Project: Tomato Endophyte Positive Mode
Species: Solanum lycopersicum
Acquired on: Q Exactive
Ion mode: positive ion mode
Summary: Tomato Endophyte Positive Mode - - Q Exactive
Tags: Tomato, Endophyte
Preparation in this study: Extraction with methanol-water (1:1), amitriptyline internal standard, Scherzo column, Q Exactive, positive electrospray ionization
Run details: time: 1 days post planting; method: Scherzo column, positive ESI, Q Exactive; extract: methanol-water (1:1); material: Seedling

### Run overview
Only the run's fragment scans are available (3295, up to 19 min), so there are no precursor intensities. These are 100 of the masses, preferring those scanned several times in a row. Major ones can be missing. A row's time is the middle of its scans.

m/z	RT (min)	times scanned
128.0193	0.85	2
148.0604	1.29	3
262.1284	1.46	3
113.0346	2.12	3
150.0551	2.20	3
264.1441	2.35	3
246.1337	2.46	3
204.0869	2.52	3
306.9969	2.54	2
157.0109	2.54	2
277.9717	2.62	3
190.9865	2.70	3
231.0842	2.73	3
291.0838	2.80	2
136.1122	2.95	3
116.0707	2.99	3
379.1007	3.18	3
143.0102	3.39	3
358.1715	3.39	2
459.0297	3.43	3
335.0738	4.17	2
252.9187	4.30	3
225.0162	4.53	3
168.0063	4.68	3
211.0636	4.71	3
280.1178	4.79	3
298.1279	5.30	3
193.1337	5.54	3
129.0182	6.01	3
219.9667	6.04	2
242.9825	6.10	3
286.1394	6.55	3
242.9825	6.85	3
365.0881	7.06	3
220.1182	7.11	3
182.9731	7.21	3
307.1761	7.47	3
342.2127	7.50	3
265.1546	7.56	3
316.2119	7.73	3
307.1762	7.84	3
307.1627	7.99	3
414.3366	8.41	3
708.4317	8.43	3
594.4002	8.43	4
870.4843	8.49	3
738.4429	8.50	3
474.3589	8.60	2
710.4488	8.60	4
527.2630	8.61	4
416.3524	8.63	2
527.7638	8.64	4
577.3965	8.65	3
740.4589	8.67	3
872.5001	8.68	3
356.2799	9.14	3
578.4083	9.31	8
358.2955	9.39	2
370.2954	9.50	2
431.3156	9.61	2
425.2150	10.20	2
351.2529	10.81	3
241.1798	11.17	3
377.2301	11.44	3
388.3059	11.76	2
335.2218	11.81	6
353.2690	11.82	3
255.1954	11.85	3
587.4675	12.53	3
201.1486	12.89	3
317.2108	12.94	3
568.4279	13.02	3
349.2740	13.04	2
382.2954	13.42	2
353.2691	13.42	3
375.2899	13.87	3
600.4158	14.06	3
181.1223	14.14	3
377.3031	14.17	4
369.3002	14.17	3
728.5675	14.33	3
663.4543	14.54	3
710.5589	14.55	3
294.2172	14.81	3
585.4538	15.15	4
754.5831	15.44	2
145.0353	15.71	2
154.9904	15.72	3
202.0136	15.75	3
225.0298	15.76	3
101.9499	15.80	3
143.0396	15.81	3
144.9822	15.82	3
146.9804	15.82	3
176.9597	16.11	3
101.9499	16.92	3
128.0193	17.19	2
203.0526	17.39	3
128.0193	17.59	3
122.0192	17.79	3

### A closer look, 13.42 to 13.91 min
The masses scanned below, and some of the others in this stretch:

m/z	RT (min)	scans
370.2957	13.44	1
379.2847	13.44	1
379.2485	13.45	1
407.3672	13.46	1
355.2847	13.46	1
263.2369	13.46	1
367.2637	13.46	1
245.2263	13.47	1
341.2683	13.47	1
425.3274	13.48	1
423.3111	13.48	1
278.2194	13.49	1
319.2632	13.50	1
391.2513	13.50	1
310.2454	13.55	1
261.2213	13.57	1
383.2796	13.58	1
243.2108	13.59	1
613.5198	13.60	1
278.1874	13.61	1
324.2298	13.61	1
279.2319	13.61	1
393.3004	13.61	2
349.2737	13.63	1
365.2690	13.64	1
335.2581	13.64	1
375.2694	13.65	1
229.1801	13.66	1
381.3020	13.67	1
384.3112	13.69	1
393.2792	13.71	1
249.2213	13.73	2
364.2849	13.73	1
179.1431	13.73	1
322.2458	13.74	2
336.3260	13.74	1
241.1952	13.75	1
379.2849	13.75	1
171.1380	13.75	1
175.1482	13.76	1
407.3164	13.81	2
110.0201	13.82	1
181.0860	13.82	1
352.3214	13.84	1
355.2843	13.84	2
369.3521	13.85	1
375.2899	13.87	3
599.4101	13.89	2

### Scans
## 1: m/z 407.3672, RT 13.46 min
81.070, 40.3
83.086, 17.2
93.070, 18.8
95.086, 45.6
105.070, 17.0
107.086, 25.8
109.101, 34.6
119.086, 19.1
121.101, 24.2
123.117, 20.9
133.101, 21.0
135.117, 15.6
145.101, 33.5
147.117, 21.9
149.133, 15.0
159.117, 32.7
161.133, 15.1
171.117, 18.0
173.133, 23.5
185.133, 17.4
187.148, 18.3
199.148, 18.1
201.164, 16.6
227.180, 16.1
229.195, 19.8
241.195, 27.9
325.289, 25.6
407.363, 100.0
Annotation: The ion is C30H47+. (p = 0.97).
Fragment ions: 407.363 = C30H47+ (precursor) | 325.289 = C24H37+ (loss of C6H10) | 241.195 = C18H25+ | 229.195 = C17H25+ | 227.180 = C17H23+ | 201.164 = C15H21+ | 199.148 = C15H19+ | 187.148 = C14H19+ | 185.133 = C14H17+ | 173.133 = C13H17+ | 171.117 = C13H15+ | 161.133 = C12H17+ | 159.117 = C12H15+ | 149.133 = C11H17+ | 147.117 = C11H15+ | 145.101 = C11H13+ | 135.117 = C10H15+ | 133.101 = C10H13+ | 123.117 = C9H15+ | 121.101 = C9H13+ | 119.086 = C9H11+ | 109.101 = C8H13+ | 107.086 = C8H11+ | 105.070 = C8H9+ | 95.086 = C7H11+ | 93.070 = C7H9+ | 83.086 = C6H11+ | 81.070 = C6H9+

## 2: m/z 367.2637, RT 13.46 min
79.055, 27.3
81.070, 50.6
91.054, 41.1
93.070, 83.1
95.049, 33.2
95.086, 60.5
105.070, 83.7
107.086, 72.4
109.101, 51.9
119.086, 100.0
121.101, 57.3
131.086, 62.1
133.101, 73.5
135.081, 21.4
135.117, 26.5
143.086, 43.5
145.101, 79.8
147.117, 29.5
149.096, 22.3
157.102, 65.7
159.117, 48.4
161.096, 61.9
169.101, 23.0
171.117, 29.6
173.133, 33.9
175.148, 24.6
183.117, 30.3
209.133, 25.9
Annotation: The ion is C25H35O2+. (p = 0.99). Likely class: Prenol lipids.
Ranked candidates: 0.19 CC(C=O)=CC=CC=C(C)C=CC=C(C)C=CC1C(C)=CC(O)CC1(C)C as [M+H]+ | 0.08 CC(C=O)=CC=CC=C(C)C=CC=C(C)C=CC1(O)C(C)(C)CCCC1(C)O as [M+H-H2O]+ | 0.73 none of these
Fragment ions: 209.133 = C16H17+ | 183.117 = C14H15+ | 175.148 = C13H19+ | 173.133 = C13H17+ | 171.117 = C13H15+ | 169.101 = C13H13+ | 161.096 = C11H13O+ | 159.117 = C12H15+ | 157.102 = C12H13+ | 149.096 = C10H13O+ | 147.117 = C11H15+ | 145.101 = C11H13+ | 143.086 = C11H11+ | 135.117 = C10H15+ | 135.081 = C9H11O+ | 133.101 = C10H13+ | 131.086 = C10H11+ | 121.101 = C9H13+ | 119.086 = C9H11+ | 109.101 = C8H13+ | 107.086 = C8H11+ | 105.070 = C8H9+ | 95.086 = C7H11+ | 95.049 = C6H7O+ | 93.070 = C7H9+ | 91.054 = C7H7+ | 81.070 = C6H9+ | 79.055 = C6H7+

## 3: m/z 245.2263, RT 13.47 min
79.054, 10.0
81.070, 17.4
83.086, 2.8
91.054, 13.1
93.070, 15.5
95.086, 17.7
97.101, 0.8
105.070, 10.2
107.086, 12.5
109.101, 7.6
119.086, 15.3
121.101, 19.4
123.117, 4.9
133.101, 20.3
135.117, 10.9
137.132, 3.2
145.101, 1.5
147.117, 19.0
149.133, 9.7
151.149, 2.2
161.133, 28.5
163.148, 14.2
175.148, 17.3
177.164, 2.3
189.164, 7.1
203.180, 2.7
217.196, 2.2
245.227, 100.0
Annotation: The ion is C18H29+. (p = 1.00).
Fragment ions: 245.227 = C18H29+ (precursor) | 217.196 = C16H25+ (loss of C2H4) | 203.180 = C15H23+ (loss of C3H6) | 189.164 = C14H21+ (loss of C4H8) | 177.164 = C13H21+ (loss of C5H8) | 175.148 = C13H19+ (loss of C5H10) | 163.148 = C12H19+ (loss of C6H10) | 161.133 = C12H17+ (loss of C6H12) | 151.149 = C11H19+ (loss of C7H10) | 149.133 = C11H17+ (loss of C7H12) | 147.117 = C11H15+ (loss of C7H14) | 145.101 = C11H13+ | 137.132 = C10H17+ | 135.117 = C10H15+ | 133.101 = C10H13+ | 123.117 = C9H15+ | 121.101 = C9H13+ | 119.086 = C9H11+ | 109.101 = C8H13+ | 107.086 = C8H11+ | 105.070 = C8H9+ | 95.086 = C7H11+ | 93.070 = C7H9+ | 91.054 = C7H7+ | 83.086 = C6H11+ | 81.070 = C6H9+ | 79.054 = C6H7+

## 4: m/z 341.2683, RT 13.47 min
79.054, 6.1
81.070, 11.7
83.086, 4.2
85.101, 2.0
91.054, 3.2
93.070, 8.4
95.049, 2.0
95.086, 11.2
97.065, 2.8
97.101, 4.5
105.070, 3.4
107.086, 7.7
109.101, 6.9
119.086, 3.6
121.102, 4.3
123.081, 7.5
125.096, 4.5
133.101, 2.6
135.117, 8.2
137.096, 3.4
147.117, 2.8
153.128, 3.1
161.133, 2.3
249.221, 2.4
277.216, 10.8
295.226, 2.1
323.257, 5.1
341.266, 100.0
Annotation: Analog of FA 18:2 ethyl ester; mass difference +31.9898, +O2. Ion C20H37O4+, neutral C20H36O4. Treat the relationship as a lead only.
Fragment ions: 341.266 = C20H37O4+ (precursor) | 295.226 = C18H31O3+ (loss of C2H6O) | 277.216 = C18H29O2+ | 161.133 = C12H17+ | 153.128 = C10H17O+ | 147.117 = C11H15+ | 135.117 = C10H15+ | 133.101 = C10H13+ | 125.096 = C8H13O+ | 123.081 = C8H11O+ | 121.102 = C9H13+ | 119.086 = C9H11+ | 109.101 = C8H13+ | 107.086 = C8H11+ | 105.070 = C8H9+ | 97.101 = C7H13+ | 97.065 = C6H9O+ | 95.086 = C7H11+ | 93.070 = C7H9+ | 91.054 = C7H7+ | 85.101 = C6H13+ | 83.086 = C6H11+ | 81.070 = C6H9+ | 79.054 = C6H7+

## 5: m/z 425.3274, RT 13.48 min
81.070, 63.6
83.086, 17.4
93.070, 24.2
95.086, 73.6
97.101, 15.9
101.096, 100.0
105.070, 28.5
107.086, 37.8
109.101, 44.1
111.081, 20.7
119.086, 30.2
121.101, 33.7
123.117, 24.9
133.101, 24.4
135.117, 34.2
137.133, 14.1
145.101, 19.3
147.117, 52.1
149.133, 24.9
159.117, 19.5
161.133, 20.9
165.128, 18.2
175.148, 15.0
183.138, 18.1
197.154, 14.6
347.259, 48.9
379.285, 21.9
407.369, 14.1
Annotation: The ion is C25H45O5+. (p = 0.97).
Fragment ions: 379.285 = C23H39O4+ (loss of C2H6O) | 347.259 = C22H35O3+ | 197.154 = C12H21O2+ | 183.138 = C11H19O2+ | 175.148 = C13H19+ | 165.128 = C11H17O+ | 161.133 = C12H17+ | 159.117 = C12H15+ | 149.133 = C11H17+ | 147.117 = C11H15+ | 145.101 = C11H13+ | 137.133 = C10H17+ | 135.117 = C10H15+ | 133.101 = C10H13+ | 123.117 = C9H15+ | 121.101 = C9H13+ | 119.086 = C9H11+ | 111.081 = C7H11O+ | 109.101 = C8H13+ | 107.086 = C8H11+ | 105.070 = C8H9+ | 101.096 = C6H13O+ | 97.101 = C7H13+ | 95.086 = C7H11+ | 93.070 = C7H9+ | 83.086 = C6H11+ | 81.070 = C6H9+

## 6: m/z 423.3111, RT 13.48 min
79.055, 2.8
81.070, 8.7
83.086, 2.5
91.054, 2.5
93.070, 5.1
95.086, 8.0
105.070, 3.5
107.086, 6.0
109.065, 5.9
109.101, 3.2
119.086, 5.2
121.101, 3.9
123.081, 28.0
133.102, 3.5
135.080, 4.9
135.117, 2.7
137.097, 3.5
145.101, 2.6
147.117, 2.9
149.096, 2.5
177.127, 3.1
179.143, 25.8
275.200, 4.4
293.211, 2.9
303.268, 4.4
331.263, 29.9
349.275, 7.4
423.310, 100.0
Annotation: Likely formula C25H42O5 ([M+H]+, ion C25H43O5+). (p = 0.84).
Ranked candidates for C25H42O5 [M+H]+: 0.16 CCCCCc1oc(C=CCCCCCCCCC(=O)OCC(O)CO)c(C)c1C (in silico) | 0.84 none of these
Fragment ions: 423.310 = C25H43O5+ (precursor) | 349.275 = C22H37O3+ (loss of C3H6O2) | 331.263 = C22H35O2+ (loss of C3H8O3) | 303.268 = C21H35O+ | 293.211 = C18H29O3+ | 275.200 = C18H27O2+ | 179.143 = C12H19O+ | 177.127 = C12H17O+ | 149.096 = C10H13O+ | 147.117 = C11H15+ | 145.101 = C11H13+ | 137.097 = C9H13O+ | 135.117 = C10H15+ | 135.080 = C9H11O+ | 133.102 = C10H13+ | 123.081 = C8H11O+ | 121.101 = C9H13+ | 119.086 = C9H11+ | 109.101 = C8H13+ | 109.065 = C7H9O+ | 107.086 = C8H11+ | 105.070 = C8H9+ | 95.086 = C7H11+ | 93.070 = C7H9+ | 91.054 = C7H7+ | 83.086 = C6H11+ | 81.070 = C6H9+ | 79.055 = C6H7+

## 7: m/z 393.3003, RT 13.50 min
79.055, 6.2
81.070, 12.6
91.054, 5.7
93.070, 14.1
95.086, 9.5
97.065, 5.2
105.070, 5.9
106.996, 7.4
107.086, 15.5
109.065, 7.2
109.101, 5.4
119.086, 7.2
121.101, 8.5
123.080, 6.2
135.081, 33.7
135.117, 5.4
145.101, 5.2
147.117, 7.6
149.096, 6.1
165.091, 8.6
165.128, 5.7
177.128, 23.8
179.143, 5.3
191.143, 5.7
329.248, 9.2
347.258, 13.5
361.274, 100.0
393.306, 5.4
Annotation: The ion is C24H41O4+. (p = 0.99).
Fragment ions: 361.274 = C23H37O3+ (loss of CH4O) | 347.258 = C22H35O3+ (loss of C2H6O) | 329.248 = C22H33O2+ | 191.143 = C13H19O+ | 179.143 = C12H19O+ | 177.128 = C12H17O+ | 165.128 = C11H17O+ | 165.091 = C10H13O2+ | 149.096 = C10H13O+ | 147.117 = C11H15+ | 145.101 = C11H13+ | 135.117 = C10H15+ | 135.081 = C9H11O+ | 123.080 = C8H11O+ | 121.101 = C9H13+ | 119.086 = C9H11+ | 109.101 = C8H13+ | 109.065 = C7H9O+ | 107.086 = C8H11+ | 105.070 = C8H9+ | 97.065 = C6H9O+ | 95.086 = C7H11+ | 93.070 = C7H9+ | 91.054 = C7H7+ | 81.070 = C6H9+ | 79.055 = C6H7+

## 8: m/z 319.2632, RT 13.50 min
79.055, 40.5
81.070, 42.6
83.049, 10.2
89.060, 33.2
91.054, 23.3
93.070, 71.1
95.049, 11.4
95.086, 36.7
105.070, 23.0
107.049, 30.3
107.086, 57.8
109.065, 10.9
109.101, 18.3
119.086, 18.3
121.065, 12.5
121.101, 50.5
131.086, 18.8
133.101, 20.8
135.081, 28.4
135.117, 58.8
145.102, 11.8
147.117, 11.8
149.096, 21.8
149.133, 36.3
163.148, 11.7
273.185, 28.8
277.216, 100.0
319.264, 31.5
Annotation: The ion is C21H35O2+. (p = 0.98).
Fragment ions: 319.264 = C21H35O2+ (precursor) | 277.216 = C18H29O2+ (loss of C3H6) | 163.148 = C12H19+ | 149.133 = C11H17+ | 149.096 = C10H13O+ | 147.117 = C11H15+ | 145.102 = C11H13+ | 135.117 = C10H15+ | 135.081 = C9H11O+ | 133.101 = C10H13+ | 131.086 = C10H11+ | 121.101 = C9H13+ | 121.065 = C8H9O+ | 119.086 = C9H11+ | 109.101 = C8H13+ | 109.065 = C7H9O+ | 107.086 = C8H11+ | 107.049 = C7H7O+ | 105.070 = C8H9+ | 95.086 = C7H11+ | 95.049 = C6H7O+ | 93.070 = C7H9+ | 91.054 = C7H7+ | 83.049 = C5H7O+ | 81.070 = C6H9+ | 79.055 = C6H7+

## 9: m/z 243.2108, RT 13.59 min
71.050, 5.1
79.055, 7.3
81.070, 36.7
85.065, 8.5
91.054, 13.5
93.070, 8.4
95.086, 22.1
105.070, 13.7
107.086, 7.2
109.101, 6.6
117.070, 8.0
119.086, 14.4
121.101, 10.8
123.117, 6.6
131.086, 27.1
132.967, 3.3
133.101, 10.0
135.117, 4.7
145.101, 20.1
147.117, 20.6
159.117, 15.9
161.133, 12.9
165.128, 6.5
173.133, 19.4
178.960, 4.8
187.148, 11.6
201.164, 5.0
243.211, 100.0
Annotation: The ion is C18H27+. (p = 1.00).
Fragment ions: 243.211 = C18H27+ (precursor) | 201.164 = C15H21+ (loss of C3H6) | 187.148 = C14H19+ (loss of C4H8) | 173.133 = C13H17+ (loss of C5H10) | 161.133 = C12H17+ (loss of C6H10) | 159.117 = C12H15+ (loss of C6H12) | 147.117 = C11H15+ (loss of C7H12) | 145.101 = C11H13+ (loss of C7H14) | 135.117 = C10H15+ | 133.101 = C10H13+ | 131.086 = C10H11+ | 123.117 = C9H15+ | 121.101 = C9H13+ | 119.086 = C9H11+ | 117.070 = C9H9+ | 109.101 = C8H13+ | 107.086 = C8H11+ | 105.070 = C8H9+ | 95.086 = C7H11+ | 93.070 = C7H9+ | 91.054 = C7H7+ | 81.070 = C6H9+ | 79.055 = C6H7+

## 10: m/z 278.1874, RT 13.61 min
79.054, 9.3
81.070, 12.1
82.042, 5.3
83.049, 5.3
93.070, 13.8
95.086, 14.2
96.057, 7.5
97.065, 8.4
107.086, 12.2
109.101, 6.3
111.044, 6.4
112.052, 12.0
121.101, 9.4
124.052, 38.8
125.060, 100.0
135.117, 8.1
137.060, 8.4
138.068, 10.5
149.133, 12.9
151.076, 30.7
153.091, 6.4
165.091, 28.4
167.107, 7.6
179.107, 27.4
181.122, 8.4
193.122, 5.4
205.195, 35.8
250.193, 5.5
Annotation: Small ions: 149.133 C11H17+, 135.117 C10H15+, 125.060 C7H9O2+, 121.101 C9H13+, 111.044 C6H7O2+, 109.101 C8H13+, 107.086 C8H11+, 97.065 C6H9O+, 95.086 C7H11+, 93.070 C7H9+, 83.049 C5H7O+, 81.070 C6H9+, 79.054 C6H7+.

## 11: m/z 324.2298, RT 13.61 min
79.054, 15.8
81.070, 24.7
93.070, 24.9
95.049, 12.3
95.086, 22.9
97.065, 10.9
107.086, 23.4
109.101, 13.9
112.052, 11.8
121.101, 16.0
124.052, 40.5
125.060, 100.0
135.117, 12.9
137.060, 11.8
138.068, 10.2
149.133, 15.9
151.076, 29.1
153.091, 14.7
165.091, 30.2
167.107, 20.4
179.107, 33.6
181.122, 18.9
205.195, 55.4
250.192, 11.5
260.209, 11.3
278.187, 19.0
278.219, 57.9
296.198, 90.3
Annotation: Mass differences fit C2H4 to 296.198. Small ions: 149.133 C11H17+, 135.117 C10H15+, 125.060 C7H9O2+, 121.101 C9H13+, 109.101 C8H13+, 107.086 C8H11+, 97.065 C6H9O+, 95.086 C7H11+, 95.049 C6H7O+, 93.070 C7H9+, 81.070 C6H9+, 79.054 C6H7+.

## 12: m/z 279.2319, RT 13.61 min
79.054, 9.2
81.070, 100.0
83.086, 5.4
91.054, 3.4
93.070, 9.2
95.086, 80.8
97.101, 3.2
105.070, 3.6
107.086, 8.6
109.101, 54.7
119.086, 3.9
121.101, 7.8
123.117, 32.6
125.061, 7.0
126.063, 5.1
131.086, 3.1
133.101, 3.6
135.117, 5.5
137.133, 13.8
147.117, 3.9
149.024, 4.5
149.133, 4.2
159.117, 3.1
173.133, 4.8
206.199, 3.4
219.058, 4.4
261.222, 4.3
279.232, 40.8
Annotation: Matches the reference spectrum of FA 18:3: C18H30O2, ion [M+H]+. Class: fatty acid.
Fragment ions: 279.232 = C18H31O2+ (precursor) | 261.222 = C18H29O+ (loss of H2O) | 149.133 = C11H17+ | 147.117 = C11H15+ | 137.133 = C10H17+ | 135.117 = C10H15+ | 133.101 = C10H13+ | 131.086 = C10H11+ | 123.117 = C9H15+ | 121.101 = C9H13+ | 119.086 = C9H11+ | 109.101 = C8H13+ | 107.086 = C8H11+ | 105.070 = C8H9+ | 97.101 = C7H13+ | 95.086 = C7H11+ | 93.070 = C7H9+ | 83.086 = C6H11+ | 81.070 = C6H9+ | 79.054 = C6H7+

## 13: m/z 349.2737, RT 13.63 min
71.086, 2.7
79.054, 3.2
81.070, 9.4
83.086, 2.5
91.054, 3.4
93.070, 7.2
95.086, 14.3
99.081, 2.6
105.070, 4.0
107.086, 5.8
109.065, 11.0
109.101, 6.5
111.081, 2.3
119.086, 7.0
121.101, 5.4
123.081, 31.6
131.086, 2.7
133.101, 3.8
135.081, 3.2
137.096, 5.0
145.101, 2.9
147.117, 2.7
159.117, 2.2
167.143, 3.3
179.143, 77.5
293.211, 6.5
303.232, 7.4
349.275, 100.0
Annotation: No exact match. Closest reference: FA 18:3 ethyl ester ([M+H]+ 307.2632), shifted by +42.0106 (+C2H2O). Ion C22H37O3+, neutral C22H36O3. The formula is firmer than the structure.
Fragment ions: 349.275 = C22H37O3+ (precursor) | 303.232 = C20H31O2+ (loss of C2H6O) | 179.143 = C12H19O+ | 159.117 = C12H15+ | 147.117 = C11H15+ | 145.101 = C11H13+ | 137.096 = C9H13O+ | 135.081 = C9H11O+ | 133.101 = C10H13+ | 131.086 = C10H11+ | 123.081 = C8H11O+ | 121.101 = C9H13+ | 119.086 = C9H11+ | 111.081 = C7H11O+ | 109.101 = C8H13+ | 109.065 = C7H9O+ | 107.086 = C8H11+ | 105.070 = C8H9+ | 99.081 = C6H11O+ | 95.086 = C7H11+ | 93.070 = C7H9+ | 91.054 = C7H7+ | 83.086 = C6H11+ | 81.070 = C6H9+ | 79.054 = C6H7+

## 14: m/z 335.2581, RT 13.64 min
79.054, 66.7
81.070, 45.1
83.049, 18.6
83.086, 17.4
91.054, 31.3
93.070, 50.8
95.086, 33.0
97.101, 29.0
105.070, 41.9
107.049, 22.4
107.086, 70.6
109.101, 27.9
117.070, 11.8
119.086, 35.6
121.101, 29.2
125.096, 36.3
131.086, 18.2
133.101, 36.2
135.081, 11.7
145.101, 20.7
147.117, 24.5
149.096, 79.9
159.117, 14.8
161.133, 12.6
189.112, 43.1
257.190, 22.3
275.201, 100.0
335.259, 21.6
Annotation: Level 3: related to FA 18:4;O, with +C3H6 (+42.0470 Da). Ion C21H35O3+, neutral C21H34O3. Likely change: C3H6 more (longer chain). Treat the relationship as a lead only.
Fragment ions: 335.259 = C21H35O3+ (precursor) | 275.201 = C18H27O2+ (loss of C3H8O) | 257.190 = C18H25O+ | 161.133 = C12H17+ | 159.117 = C12H15+ | 149.096 = C10H13O+ | 147.117 = C11H15+ | 145.101 = C11H13+ | 135.081 = C9H11O+ | 133.101 = C10H13+ | 131.086 = C10H11+ | 125.096 = C8H13O+ | 121.101 = C9H13+ | 119.086 = C9H11+ | 117.070 = C9H9+ | 109.101 = C8H13+ | 107.086 = C8H11+ | 107.049 = C7H7O+ | 105.070 = C8H9+ | 97.101 = C7H13+ | 95.086 = C7H11+ | 93.070 = C7H9+ | 91.054 = C7H7+ | 83.086 = C6H11+ | 83.049 = C5H7O+ | 81.070 = C6H9+ | 79.054 = C6H7+

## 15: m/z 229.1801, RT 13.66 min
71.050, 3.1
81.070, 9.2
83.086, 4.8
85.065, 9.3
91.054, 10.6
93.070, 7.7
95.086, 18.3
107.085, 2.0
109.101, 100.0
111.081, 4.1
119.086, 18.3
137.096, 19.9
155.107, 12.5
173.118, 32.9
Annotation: The ion is C13H25O3+. (p = 1.00). Likely class: Fatty Acyls.
Fragment ions: 173.118 = C9H17O3+ (loss of C4H8) | 155.107 = C9H15O2+ (loss of C4H10O) | 119.086 = C9H11+ | 111.081 = C7H11O+ | 109.101 = C8H13+ | 95.086 = C7H11+ | 93.070 = C7H9+ | 91.054 = C7H7+ | 85.065 = C5H9O+ | 83.086 = C6H11+ | 81.070 = C6H9+

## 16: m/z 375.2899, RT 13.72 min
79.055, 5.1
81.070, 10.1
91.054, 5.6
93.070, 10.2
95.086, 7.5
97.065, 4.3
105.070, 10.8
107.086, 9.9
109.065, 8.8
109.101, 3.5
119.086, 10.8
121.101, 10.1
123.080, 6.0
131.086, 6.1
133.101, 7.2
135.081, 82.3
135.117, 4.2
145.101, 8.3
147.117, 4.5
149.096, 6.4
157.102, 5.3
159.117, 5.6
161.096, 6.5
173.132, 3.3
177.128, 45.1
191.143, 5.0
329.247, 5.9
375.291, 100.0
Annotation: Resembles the [M+H]+ spectrum of 5-(1,2,4a,5-tetramethyl-7-oxo-3,4,8,8a-tetrahydro-2H-naphthalen-1-yl)-3-methylpentanoic acid (CC1=CC(=O)CC2C1(C)CCC(C)C2(C)CCC(C)CC(=O)O, m/z 321.2424); the precursor differs by +C4H6. Ion C24H39O3+, neutral C24H38O3. The link is tentative.
Fragment ions: 375.291 = C24H39O3+ (precursor) | 191.143 = C13H19O+ | 177.128 = C12H17O+ | 173.132 = C13H17+ | 159.117 = C12H15+ | 149.096 = C10H13O+ | 147.117 = C11H15+ | 145.101 = C11H13+ | 135.117 = C10H15+ | 135.081 = C9H11O+ | 133.101 = C10H13+ | 131.086 = C10H11+ | 123.080 = C8H11O+ | 121.101 = C9H13+ | 119.086 = C9H11+ | 109.101 = C8H13+ | 109.065 = C7H9O+ | 107.086 = C8H11+ | 105.070 = C8H9+ | 97.065 = C6H9O+ | 95.086 = C7H11+ | 93.070 = C7H9+ | 91.054 = C7H7+ | 81.070 = C6H9+ | 79.055 = C6H7+

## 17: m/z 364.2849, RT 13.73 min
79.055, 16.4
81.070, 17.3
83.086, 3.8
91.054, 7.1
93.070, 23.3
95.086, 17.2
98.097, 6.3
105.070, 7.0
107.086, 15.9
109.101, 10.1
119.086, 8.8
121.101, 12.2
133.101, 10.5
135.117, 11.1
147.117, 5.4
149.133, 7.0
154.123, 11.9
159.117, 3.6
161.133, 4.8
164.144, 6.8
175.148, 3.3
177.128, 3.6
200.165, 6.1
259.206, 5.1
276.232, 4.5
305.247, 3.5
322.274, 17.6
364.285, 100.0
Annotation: The ion is C22H38NO3+. (p = 0.99).
Fragment ions: 364.285 = C22H38NO3+ (precursor) | 322.274 = C20H36NO2+ (loss of C2H2O) | 305.247 = C20H33O2+ (loss of C2H5NO) | 276.232 = C18H30NO+ (loss of C4H8O2) | 259.206 = C18H27O+ | 200.165 = C11H22NO2+ | 177.128 = C12H17O+ | 175.148 = C13H19+ | 164.144 = C11H18N+ | 161.133 = C12H17+ | 159.117 = C12H15+ | 154.123 = C9H16NO+ | 149.133 = C11H17+ | 147.117 = C11H15+ | 135.117 = C10H15+ | 133.101 = C10H13+ | 121.101 = C9H13+ | 119.086 = C9H11+ | 109.101 = C8H13+ | 107.086 = C8H11+ | 105.070 = C8H9+ | 98.097 = C6H12N+ | 95.086 = C7H11+ | 93.070 = C7H9+ | 91.054 = C7H7+ | 83.086 = C6H11+ | 81.070 = C6H9+ | 79.055 = C6H7+

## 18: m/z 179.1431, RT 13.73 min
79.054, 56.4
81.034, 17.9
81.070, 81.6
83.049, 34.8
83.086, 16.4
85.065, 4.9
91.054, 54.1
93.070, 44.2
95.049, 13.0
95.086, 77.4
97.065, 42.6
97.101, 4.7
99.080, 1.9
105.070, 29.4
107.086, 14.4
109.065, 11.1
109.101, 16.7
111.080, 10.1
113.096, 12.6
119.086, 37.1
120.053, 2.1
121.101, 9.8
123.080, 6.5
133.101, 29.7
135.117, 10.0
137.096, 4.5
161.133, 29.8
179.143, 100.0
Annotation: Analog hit: Perillaldehyde | C=C(C)C1CC=C(C=O)CC1 | [M+H]+ | delta +28.0313 | +C2H4. Ion C12H19O+, neutral C12H18O. The link is tentative.
Fragment ions: 179.143 = C12H19O+ (precursor) | 161.133 = C12H17+ (loss of H2O) | 137.096 = C9H13O+ (loss of C3H6) | 135.117 = C10H15+ (loss of C2H4O) | 133.101 = C10H13+ (loss of C2H6O) | 123.080 = C8H11O+ (loss of C4H8) | 121.101 = C9H13+ (loss of C3H6O) | 119.086 = C9H11+ (loss of C3H8O) | 113.096 = C7H13O+ (loss of C5H6) | 111.080 = C7H11O+ (loss of C5H8) | 109.101 = C8H13+ (loss of C4H6O) | 109.065 = C7H9O+ (loss of C5H10) | 107.086 = C8H11+ (loss of C4H8O) | 105.070 = C8H9+ (loss of C4H10O) | 99.080 = C6H11O+ (loss of C6H8) | 97.101 = C7H13+ (loss of C5H6O) | 97.065 = C6H9O+ (loss of C6H10) | 95.086 = C7H11+ (loss of C5H8O) | 95.049 = C6H7O+ (loss of C6H12) | 93.070 = C7H9+ (loss of C5H10O) | 91.054 = C7H7+ (loss of C5H12O) | 85.065 = C5H9O+ (loss of C7H10) | 83.086 = C6H11+ (loss of C6H8O) | 83.049 = C5H7O+ (loss of C7H12) | 81.070 = C6H9+ (loss of C6H10O) | 81.034 = C5H5O+ (loss of C7H14) | 79.054 = C6H7+

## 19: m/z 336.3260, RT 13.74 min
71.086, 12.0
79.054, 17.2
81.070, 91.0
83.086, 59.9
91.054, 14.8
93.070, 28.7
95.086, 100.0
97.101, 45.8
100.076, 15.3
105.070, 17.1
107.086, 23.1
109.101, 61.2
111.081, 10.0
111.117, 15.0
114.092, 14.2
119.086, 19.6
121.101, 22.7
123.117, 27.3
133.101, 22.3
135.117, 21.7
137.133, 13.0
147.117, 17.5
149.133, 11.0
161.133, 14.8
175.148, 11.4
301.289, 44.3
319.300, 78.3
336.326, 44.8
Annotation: Likely formula C22H41NO ([M+H]+, ion C22H42NO+). (p = 0.95).
Fragment ions: 336.326 = C22H42NO+ (precursor) | 319.300 = C22H39O+ (loss of NH3) | 301.289 = C22H37+ (loss of H2O + NH3) | 175.148 = C13H19+ | 161.133 = C12H17+ | 149.133 = C11H17+ | 147.117 = C11H15+ | 137.133 = C10H17+ | 135.117 = C10H15+ | 133.101 = C10H13+ | 123.117 = C9H15+ | 121.101 = C9H13+ | 119.086 = C9H11+ | 114.092 = C6H12NO+ | 111.117 = C8H15+ | 111.081 = C7H11O+ | 109.101 = C8H13+ | 107.086 = C8H11+ | 105.070 = C8H9+ | 100.076 = C5H10NO+ | 97.101 = C7H13+ | 95.086 = C7H11+ | 93.070 = C7H9+ | 91.054 = C7H7+ | 83.086 = C6H11+ | 81.070 = C6H9+ | 79.054 = C6H7+ | 71.086 = C5H11+

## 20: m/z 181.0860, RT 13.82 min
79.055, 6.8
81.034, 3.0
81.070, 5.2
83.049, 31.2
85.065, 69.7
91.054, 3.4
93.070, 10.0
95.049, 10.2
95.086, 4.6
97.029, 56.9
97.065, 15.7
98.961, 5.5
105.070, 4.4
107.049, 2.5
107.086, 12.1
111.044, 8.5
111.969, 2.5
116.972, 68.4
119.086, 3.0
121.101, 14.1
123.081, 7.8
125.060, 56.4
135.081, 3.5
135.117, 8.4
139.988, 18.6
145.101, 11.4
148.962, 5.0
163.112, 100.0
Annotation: The ion is C10H13O3+. (p = 0.99).
Fragment ions: 125.060 = C7H9O2+ (loss of C3H4O) | 123.081 = C8H11O+ (loss of C2H2O2) | 111.044 = C6H7O2+ (loss of C4H6O) | 107.086 = C8H11+ (loss of C2H2O3) | 105.070 = C8H9+ (loss of C2H4O3) | 97.065 = C6H9O+ (loss of C4H4O2) | 97.029 = C5H5O2+ (loss of C5H8O) | 95.086 = C7H11+ (loss of C3H2O3) | 95.049 = C6H7O+ (loss of C4H6O2) | 93.070 = C7H9+ (loss of C3H4O3) | 85.065 = C5H9O+ (loss of C5H4O2) | 83.049 = C5H7O+ (loss of C5H6O2) | 81.070 = C6H9+ | 79.055 = C6H7+

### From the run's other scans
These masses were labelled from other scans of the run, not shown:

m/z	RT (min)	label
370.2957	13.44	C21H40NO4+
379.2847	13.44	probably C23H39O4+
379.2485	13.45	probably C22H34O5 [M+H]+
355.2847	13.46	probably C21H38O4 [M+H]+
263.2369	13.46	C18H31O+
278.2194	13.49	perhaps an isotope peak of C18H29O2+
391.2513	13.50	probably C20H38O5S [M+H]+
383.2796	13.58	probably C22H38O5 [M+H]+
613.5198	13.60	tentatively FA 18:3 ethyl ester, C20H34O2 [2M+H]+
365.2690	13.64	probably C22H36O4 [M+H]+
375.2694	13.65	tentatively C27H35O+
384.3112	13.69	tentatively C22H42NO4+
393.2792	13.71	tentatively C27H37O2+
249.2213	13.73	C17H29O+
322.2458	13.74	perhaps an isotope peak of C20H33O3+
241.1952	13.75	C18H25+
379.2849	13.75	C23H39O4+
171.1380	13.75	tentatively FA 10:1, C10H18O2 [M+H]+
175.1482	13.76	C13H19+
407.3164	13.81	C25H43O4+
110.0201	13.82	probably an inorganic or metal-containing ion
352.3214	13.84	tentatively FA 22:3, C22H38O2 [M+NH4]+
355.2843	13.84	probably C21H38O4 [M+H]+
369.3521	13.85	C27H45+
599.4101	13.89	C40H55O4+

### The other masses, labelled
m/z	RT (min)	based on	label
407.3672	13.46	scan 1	C30H47+
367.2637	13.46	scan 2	C25H35O2+
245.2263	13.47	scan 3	C18H29+
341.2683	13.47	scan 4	C20H37O4+
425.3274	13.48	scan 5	C25H45O5+
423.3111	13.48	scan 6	probably C25H42O5 [M+H]+
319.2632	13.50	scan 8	C21H35O2+
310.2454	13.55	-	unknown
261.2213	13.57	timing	probably [M+H-H2O]+ of the molecule that gives 279.2319 (putatively FA 18:3)
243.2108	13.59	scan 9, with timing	probably [M+H-2H2O]+ of the molecule that gives 279.2319 (putatively FA 18:3)
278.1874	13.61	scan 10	unknown
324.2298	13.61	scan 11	unknown
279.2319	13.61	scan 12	putatively FA 18:3, C18H30O2 [M+H]+
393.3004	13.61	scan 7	C24H41O4+
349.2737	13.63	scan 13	probably C22H36O3 [M+H]+
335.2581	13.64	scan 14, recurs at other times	C21H35O3+ (perhaps background, or a peak's tail)
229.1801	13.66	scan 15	C13H25O3+
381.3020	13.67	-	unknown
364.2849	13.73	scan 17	C22H38NO3+
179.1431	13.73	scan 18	probably C12H18O [M+H]+
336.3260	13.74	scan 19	probably C22H41NO [M+H]+
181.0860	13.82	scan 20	C10H13O3+
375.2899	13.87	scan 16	probably C24H38O3 [M+H]+

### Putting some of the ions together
- At 13.61 min, 3 masses probably come from one molecule, putatively FA 18:3 (C18H30O2): 279.2319 [M+H]+, 261.2213 [M+H-H2O]+ and 243.2108 [M+H-2H2O]+.